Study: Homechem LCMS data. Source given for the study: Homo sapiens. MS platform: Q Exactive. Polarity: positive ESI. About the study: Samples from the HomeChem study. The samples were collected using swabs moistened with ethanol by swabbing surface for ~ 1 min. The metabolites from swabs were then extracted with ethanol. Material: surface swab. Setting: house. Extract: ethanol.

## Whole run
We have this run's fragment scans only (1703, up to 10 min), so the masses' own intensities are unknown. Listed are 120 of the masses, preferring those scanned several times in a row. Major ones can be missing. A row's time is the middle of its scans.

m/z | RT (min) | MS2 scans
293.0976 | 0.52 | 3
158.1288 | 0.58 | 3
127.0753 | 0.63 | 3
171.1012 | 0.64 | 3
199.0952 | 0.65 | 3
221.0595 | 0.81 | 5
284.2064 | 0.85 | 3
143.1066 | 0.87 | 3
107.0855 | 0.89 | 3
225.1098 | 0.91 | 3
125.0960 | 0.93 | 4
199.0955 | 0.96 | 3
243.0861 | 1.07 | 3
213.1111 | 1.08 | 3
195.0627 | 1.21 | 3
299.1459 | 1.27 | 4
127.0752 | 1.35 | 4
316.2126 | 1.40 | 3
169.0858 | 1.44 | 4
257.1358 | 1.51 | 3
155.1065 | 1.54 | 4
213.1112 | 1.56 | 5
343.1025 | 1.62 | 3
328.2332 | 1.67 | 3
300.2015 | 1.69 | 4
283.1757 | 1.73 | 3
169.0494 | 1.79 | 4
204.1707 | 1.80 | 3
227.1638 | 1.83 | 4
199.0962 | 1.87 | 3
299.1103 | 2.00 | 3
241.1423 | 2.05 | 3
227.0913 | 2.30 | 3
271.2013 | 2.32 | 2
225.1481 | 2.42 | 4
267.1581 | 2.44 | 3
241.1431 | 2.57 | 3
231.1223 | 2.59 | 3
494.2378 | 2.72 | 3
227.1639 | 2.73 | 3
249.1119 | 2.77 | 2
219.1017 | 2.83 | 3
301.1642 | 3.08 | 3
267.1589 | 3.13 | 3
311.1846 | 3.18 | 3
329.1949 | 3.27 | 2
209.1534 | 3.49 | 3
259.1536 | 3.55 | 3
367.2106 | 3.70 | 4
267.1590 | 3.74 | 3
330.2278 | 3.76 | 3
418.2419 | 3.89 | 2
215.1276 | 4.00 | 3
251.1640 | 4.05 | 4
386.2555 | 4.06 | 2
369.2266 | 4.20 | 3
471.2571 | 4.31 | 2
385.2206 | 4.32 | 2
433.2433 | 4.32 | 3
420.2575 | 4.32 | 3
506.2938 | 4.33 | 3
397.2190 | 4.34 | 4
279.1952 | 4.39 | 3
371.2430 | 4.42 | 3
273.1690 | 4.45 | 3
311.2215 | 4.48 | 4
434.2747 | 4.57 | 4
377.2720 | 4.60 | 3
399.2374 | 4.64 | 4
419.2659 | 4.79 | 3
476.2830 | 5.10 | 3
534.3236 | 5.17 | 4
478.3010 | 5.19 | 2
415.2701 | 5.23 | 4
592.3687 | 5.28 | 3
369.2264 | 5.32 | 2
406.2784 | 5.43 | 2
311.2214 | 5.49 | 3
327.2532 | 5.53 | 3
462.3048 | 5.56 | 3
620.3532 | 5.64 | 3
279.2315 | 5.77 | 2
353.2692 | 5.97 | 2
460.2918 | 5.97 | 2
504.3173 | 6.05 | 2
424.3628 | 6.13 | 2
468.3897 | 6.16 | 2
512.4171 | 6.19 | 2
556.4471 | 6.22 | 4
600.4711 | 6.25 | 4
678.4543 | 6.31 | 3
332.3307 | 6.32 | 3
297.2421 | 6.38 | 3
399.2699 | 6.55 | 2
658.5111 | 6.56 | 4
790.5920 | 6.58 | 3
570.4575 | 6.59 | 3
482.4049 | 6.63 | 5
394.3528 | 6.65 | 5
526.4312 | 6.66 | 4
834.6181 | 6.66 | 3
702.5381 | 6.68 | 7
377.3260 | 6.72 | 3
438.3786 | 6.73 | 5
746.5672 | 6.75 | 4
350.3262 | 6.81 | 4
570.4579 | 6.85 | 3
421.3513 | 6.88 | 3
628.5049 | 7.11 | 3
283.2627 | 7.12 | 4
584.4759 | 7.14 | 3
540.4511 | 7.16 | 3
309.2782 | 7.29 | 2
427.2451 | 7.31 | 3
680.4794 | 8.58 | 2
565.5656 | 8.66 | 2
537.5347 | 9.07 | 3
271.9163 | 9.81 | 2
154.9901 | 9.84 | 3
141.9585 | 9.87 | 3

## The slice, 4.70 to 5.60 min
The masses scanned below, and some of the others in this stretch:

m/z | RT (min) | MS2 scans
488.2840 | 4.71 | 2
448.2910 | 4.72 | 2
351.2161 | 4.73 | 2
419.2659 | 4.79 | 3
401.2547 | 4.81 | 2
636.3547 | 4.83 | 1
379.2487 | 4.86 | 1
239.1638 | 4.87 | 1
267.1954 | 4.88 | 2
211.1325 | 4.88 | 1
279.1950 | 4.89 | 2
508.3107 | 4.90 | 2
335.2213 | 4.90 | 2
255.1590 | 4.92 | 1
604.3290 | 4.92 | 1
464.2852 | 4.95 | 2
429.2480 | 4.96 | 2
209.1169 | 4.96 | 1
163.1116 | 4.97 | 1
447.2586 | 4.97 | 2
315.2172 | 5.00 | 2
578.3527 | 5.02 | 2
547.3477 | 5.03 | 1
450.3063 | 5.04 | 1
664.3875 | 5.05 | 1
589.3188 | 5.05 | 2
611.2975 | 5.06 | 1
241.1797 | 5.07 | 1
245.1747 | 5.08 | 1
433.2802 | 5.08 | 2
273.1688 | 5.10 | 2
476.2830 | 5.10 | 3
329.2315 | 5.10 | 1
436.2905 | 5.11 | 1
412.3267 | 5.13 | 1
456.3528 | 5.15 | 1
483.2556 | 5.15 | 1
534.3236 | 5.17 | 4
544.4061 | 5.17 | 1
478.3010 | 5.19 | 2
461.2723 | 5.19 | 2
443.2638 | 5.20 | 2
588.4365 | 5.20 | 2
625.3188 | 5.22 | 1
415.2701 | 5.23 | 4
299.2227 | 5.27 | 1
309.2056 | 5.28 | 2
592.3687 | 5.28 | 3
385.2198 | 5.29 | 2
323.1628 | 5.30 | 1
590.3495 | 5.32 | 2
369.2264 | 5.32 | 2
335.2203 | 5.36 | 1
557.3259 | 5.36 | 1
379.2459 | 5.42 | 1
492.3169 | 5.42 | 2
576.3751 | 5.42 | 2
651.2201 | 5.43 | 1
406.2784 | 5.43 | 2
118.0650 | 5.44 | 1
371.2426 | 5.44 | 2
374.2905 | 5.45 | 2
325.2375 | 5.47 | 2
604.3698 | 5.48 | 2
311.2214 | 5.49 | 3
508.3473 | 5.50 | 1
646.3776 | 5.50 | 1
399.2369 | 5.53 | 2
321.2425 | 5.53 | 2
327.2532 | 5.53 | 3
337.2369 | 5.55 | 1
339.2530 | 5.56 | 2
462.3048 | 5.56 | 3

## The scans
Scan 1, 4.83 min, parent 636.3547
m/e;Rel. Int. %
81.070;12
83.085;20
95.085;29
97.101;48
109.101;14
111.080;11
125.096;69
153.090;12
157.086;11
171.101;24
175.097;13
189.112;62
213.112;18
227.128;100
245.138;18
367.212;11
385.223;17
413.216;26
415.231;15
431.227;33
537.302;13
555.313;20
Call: Likely formula C30H50O13 ([M+NH4]+, ion C30H54NO13+).

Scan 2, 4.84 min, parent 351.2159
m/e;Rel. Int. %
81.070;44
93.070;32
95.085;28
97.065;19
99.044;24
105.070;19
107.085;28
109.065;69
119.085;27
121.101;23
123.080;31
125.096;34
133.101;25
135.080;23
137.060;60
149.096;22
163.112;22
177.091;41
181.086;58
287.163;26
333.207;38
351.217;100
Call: Ion formula C20H31O5+; adduct and structure open.

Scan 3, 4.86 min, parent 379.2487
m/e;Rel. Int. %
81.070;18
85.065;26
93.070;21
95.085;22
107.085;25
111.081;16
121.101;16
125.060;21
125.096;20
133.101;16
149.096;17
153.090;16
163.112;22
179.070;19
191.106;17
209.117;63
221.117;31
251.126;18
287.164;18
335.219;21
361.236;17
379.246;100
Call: Ion formula C22H35O5+; adduct and structure open.

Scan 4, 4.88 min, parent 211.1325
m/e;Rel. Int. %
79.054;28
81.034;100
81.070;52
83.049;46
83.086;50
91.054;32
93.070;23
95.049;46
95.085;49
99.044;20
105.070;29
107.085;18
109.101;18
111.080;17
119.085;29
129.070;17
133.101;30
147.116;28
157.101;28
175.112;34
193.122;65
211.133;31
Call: Peaks explained: 193.122 C12H17O2+, 81.034 C5H5O+. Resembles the [M+H-H2O]+ spectrum of Brassylic acid (O=C(O)CCCCCCCCCCCC(=O)O, m/z 227.1642); the precursor differs by -CH4. Ion formula C12H19O3+. Treat the relationship as a lead only.

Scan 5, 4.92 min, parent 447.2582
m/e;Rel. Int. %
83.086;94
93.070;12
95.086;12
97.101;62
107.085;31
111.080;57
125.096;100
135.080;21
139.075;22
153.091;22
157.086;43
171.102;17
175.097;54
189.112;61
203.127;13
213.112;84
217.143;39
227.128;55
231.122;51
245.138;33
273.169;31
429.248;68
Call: Fragment formulas: 213.112 C11H17O4+, 83.086 C6H11+. Likely formula C22H38O9 ([M+H]+, ion C22H39O9+).

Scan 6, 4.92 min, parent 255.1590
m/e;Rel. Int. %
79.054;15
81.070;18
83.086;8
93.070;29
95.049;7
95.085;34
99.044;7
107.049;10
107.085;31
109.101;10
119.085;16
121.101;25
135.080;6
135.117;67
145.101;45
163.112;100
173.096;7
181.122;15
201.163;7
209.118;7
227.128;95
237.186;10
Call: Ion formula C14H23O4+; adduct and structure open.

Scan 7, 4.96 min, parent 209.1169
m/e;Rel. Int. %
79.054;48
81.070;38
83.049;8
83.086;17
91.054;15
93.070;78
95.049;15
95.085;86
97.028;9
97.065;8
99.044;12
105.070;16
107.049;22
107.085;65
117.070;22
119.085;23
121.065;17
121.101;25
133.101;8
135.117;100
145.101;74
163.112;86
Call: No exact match. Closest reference: Dihydroactinidiolide, CC1(C)CCCC2(C)OC(=O)C=C12 ([M+H]+ 181.1223), shifted by +27.9949 (+CO). That gives C12H16O3 ([M+H]+). The scaffold is a hypothesis.

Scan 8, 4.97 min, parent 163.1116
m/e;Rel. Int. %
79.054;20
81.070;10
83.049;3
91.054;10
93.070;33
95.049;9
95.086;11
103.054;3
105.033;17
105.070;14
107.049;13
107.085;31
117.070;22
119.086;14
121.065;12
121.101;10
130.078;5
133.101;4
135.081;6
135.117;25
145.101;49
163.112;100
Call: Ion formula C11H15O+; adduct and structure open.

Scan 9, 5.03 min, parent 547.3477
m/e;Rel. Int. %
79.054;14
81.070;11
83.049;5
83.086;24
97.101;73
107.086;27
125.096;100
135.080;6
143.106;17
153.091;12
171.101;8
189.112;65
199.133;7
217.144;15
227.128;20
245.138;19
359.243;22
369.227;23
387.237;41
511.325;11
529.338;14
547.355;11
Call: Assigned ions: 387.237 C20H35O7+, 189.112 C9H17O4+, 97.101 C7H13+. Likely formula C28H50O10 ([M+H]+, ion C28H51O10+).

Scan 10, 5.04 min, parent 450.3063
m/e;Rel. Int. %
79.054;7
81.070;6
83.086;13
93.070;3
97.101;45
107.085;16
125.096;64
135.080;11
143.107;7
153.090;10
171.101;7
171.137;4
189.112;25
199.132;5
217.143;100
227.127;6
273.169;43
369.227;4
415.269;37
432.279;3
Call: Assigned product ions: 273.169 C14H25O5+, 217.143 C11H21O4+, 97.101 C7H13+. Ion formula C22H44NO8+; adduct and structure open.

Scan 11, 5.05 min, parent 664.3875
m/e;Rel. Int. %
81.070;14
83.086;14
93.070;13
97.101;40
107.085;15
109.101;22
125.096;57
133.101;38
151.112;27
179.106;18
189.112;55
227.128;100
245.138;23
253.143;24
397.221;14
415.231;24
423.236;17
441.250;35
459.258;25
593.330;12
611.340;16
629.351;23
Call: Likely formula C32H54O13 ([M+NH4]+, ion C32H58NO13+).

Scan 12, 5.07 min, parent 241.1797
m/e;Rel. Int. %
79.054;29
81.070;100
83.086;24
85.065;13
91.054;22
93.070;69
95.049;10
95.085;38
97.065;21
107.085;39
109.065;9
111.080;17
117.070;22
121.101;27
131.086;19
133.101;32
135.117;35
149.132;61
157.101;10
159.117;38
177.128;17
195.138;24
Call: Peaks explained: 149.132 C11H17+, 93.070 C7H9+, 81.070 C6H9+. Ion formula C14H25O3+; adduct and structure open.

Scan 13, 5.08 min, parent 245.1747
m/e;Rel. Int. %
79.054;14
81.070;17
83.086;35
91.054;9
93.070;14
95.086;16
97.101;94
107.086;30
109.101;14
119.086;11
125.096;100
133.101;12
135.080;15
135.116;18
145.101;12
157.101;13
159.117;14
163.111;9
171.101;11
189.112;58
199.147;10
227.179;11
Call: Likely formula C13H24O4 ([M+H]+, ion C13H25O4+).

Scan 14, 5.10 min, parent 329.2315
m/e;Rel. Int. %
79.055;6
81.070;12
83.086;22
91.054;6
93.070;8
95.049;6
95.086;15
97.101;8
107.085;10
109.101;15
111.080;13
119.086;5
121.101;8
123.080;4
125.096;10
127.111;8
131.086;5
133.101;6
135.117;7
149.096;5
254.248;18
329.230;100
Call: Ion formula C18H33O5+; adduct and structure open.

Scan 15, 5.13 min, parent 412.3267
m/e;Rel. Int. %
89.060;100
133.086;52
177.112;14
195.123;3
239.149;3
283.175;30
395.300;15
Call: Fragment formulas: 283.175 C12H27O7+, 133.086 C6H13O3+, 89.060 C4H9O2+. Likely formula C20H42O7 ([M+NH4]+, ion C20H46NO7+). Likely class: Organooxygen compounds.
Structure candidates for C20H42O7 [M+NH4]+, most likely first:
  0.50 CCCCCCCCOCCOCCOCCOCCOCCOCCO
  0.50 not listed

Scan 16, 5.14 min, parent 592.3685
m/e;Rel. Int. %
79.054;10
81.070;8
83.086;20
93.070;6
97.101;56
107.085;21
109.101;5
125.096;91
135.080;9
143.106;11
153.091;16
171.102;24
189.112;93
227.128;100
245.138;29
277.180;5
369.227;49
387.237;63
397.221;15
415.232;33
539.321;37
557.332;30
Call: Likely formula C29H50O11 ([M+NH4]+, ion C29H54NO11+).

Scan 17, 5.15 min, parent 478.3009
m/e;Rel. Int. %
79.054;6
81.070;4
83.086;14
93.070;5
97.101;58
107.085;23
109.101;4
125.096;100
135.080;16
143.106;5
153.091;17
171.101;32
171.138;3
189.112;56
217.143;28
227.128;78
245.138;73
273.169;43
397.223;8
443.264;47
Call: Likely formula C23H40O9 ([M+NH4]+, ion C23H44NO9+). Likely class: Glycerolipids.
Structure candidates for C23H40O9 [M+NH4]+, most likely first:
  0.08 CCOC(=O)CCCCCCCC(=O)OCC(O)COC(=O)CCCCCCCC(=O)O (in silico)
  0.06 CCOC(=O)CCCCCCCC(=O)OCC(CO)OC(=O)CCCCCCCC(=O)O (in silico)
  0.03 CCOC(=O)CCCCCCCC(=O)OC(CO)COC(=O)CCCCCCCC(=O)O (in silico)
  0.83 not listed

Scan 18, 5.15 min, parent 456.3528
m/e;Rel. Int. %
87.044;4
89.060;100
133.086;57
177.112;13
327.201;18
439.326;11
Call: Fragments: 439.326 C22H47O8+, 327.201 C14H31O8+, 177.112 C8H17O4+, 133.086 C6H13O3+, 89.060 C4H9O2+, 87.044 C4H7O2+. Likely formula C22H46O8 ([M+NH4]+, ion C22H50NO8+). Likely class: Organooxygen compounds.
Structure candidates for C22H46O8 [M+NH4]+, most likely first:
  0.47 CCCCCCCCOCCOCCOCCOCCOCCOCCOCCO
  0.09 CCCCC(CC)COCCOCCOCCOCCOCCOCCOCCO
  0.44 not listed

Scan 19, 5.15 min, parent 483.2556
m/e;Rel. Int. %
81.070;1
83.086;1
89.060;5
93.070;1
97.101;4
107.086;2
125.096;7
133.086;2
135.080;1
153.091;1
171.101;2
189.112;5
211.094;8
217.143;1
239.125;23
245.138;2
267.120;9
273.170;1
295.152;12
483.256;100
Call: Appears at about the same time as scan 17, and together they fit one molecule, C23H40O9, as [M+NH4]+ there and [M+Na]+ here. That would make the ion C23H40NaO9+.
Structure candidates for C23H40O9 [M+Na]+, most likely first:
  0.07 CCOC(=O)CCCCCCCC(=O)OCC(CO)OC(=O)CCCCCCCC(=O)O (in silico)
  0.03 CCOC(=O)CCCCCCCC(=O)OCC(O)COC(=O)CCCCCCCC(=O)O (in silico)
  0.90 not listed

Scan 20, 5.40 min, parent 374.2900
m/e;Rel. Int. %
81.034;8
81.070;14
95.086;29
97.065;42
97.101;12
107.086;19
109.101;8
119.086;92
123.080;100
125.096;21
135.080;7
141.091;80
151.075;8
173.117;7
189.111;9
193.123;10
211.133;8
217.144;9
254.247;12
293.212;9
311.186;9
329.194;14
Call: Tentative composition C20H40NO5+. A better scan would help confirm this.

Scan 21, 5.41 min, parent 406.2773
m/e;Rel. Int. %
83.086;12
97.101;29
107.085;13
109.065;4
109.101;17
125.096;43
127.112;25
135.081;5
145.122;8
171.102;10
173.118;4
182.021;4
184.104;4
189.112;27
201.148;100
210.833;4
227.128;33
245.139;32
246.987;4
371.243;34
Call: Assigned ions: 371.243 C20H35O6+, 201.148 C11H21O3+. Tentative composition C20H40NO7+.

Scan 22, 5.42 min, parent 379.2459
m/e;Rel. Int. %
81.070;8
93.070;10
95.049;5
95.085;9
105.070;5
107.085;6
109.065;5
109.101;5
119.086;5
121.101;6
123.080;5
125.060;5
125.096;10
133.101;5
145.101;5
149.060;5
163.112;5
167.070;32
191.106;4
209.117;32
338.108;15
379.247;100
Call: By mass alone: 121.101 C9H13+, 107.085 C8H11+, 95.085 C7H11+, 93.070 C7H9+, 81.070 C6H9+.

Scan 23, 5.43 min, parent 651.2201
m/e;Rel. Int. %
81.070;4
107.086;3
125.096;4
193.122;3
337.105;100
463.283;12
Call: Tentative composition C36H36NaO10+.

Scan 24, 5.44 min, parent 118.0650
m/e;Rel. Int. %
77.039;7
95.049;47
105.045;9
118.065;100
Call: Tentative composition C8H8N+.

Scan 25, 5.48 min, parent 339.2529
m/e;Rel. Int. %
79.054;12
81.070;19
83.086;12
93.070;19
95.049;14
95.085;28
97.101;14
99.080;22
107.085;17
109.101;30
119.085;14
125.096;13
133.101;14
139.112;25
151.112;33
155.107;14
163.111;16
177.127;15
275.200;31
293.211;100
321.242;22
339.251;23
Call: Neutral losses: H2O to 321.242, C2H6O to 293.211. Assigned product ions: 293.211 C18H29O3+, 275.200 C18H27O2+, 151.112 C10H15O+, 109.101 C8H13+. Tentatively the lipid FA 18:3;O2 ethyl ester (C20H34O4, [M+H]+).

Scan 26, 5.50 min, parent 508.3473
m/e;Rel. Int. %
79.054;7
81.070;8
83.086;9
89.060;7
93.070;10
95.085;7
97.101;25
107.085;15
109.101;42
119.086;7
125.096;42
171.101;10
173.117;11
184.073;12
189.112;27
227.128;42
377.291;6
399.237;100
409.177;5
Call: Fragments: 227.128 C12H19O4+, 189.112 C9H17O4+, 109.101 C8H13+, 97.101 C7H13+. Tentative composition C25H50NO9+.

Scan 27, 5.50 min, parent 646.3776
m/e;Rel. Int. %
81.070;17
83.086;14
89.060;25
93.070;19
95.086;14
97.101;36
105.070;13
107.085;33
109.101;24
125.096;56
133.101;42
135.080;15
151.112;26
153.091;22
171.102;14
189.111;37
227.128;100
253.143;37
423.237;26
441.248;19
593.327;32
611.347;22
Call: By mass alone: 151.112 C10H15O+, 133.101 C10H13+, 107.085 C8H11+, 97.101 C7H13+, 89.060 C4H9O2+. Candidate ion formulas, none certain: C32H56NO12+ 0.28; C36H56NO7S+ 0.11.

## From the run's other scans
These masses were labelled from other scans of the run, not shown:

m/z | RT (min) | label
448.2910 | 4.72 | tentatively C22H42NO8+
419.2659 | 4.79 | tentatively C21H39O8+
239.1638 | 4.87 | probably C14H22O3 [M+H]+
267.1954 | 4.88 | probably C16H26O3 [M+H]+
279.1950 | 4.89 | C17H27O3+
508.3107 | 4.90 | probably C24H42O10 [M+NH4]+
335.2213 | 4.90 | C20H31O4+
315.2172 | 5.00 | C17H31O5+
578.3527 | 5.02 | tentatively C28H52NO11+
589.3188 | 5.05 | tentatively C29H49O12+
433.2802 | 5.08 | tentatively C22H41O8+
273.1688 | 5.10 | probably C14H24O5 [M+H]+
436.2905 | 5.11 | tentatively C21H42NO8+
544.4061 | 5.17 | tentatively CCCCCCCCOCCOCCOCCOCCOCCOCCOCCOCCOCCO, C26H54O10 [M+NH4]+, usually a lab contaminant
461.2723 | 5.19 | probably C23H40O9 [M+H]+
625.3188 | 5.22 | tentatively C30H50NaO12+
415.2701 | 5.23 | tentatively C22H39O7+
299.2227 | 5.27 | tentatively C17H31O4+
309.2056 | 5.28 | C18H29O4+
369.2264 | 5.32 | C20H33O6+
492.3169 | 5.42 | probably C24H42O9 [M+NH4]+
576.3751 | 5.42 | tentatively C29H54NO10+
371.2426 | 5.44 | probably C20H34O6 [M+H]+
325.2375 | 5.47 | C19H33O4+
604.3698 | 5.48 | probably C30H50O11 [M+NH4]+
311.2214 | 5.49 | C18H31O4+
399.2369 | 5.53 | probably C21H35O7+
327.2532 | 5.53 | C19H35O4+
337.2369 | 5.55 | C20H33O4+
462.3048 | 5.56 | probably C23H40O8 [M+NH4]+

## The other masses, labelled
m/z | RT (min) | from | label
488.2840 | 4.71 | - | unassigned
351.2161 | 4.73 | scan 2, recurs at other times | C20H31O5+ (perhaps background, or a peak's tail)
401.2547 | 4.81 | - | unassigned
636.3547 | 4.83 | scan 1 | probably C30H50O13 [M+NH4]+
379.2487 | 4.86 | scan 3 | C22H35O5+
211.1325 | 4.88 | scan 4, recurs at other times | C12H19O3+ (perhaps background, or a peak's tail)
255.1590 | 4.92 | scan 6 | C14H23O4+
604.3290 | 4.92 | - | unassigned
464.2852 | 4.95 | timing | probably [M+NH4]+ of the molecule that gives 447.2586 (C22H38O9)
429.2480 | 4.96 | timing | probably [M+H-H2O]+ of the molecule that gives 447.2586 (C22H38O9)
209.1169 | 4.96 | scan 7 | probably C12H16O3 [M+H]+
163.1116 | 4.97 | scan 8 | C11H15O+
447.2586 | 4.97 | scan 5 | probably C22H38O9 [M+H]+
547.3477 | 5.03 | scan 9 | probably C28H50O10 [M+H]+
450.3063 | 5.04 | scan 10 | C22H44NO8+
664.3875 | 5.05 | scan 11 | probably C32H54O13 [M+NH4]+
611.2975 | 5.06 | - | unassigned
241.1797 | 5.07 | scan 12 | C14H25O3+
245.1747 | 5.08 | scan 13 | probably C13H24O4 [M+H]+
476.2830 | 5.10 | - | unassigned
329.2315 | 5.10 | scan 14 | C18H33O5+
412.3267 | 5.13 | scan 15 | probably C20H42O7 [M+NH4]+, in a PEG-type series, so probably a contaminant
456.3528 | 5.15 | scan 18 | probably C22H46O8 [M+NH4]+, in a PEG-type series, so probably a contaminant
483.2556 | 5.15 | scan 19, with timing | probably [M+Na]+ of the molecule that gives 478.3010 (C23H40O9)
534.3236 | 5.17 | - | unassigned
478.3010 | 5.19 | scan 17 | probably C23H40O9 [M+NH4]+
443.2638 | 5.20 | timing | probably [M+H-H2O]+ of the molecule that gives 478.3010 (C23H40O9)
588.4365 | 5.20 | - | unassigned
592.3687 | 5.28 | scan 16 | probably C29H50O11 [M+NH4]+
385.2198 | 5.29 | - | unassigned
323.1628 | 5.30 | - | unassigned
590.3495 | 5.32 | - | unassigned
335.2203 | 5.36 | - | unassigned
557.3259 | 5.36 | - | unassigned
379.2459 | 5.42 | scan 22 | unassigned
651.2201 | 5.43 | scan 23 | tentatively C36H36NaO10+
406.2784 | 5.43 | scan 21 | tentatively C20H40NO7+
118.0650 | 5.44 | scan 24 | tentatively C8H8N+
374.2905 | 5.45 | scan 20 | tentatively C20H40NO5+
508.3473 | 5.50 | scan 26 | tentatively C25H50NO9+
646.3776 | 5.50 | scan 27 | unassigned
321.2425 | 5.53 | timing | probably [M+H-H2O]+ of the molecule that gives 339.2530 (tentatively FA 18:3;O2 ethyl ester)
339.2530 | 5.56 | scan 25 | tentatively FA 18:3;O2 ethyl ester, C20H34O4 [M+H]+

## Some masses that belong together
- At 4.97 min, 3 masses probably come from one molecule, C22H38O9: 447.2586 [M+H]+, 464.2852 [M+NH4]+ and 429.2480 [M+H-H2O]+.
- At 5.19 min, 3 masses probably come from one molecule, C23H40O9: 478.3010 [M+NH4]+, 483.2556 [M+Na]+ and 443.2638 [M+H-H2O]+.
- At 5.56 min, 2 masses probably come from one molecule, tentatively FA 18:3;O2 ethyl ester (C20H34O4): 339.2530 [M+H]+ and 321.2425 [M+H-H2O]+.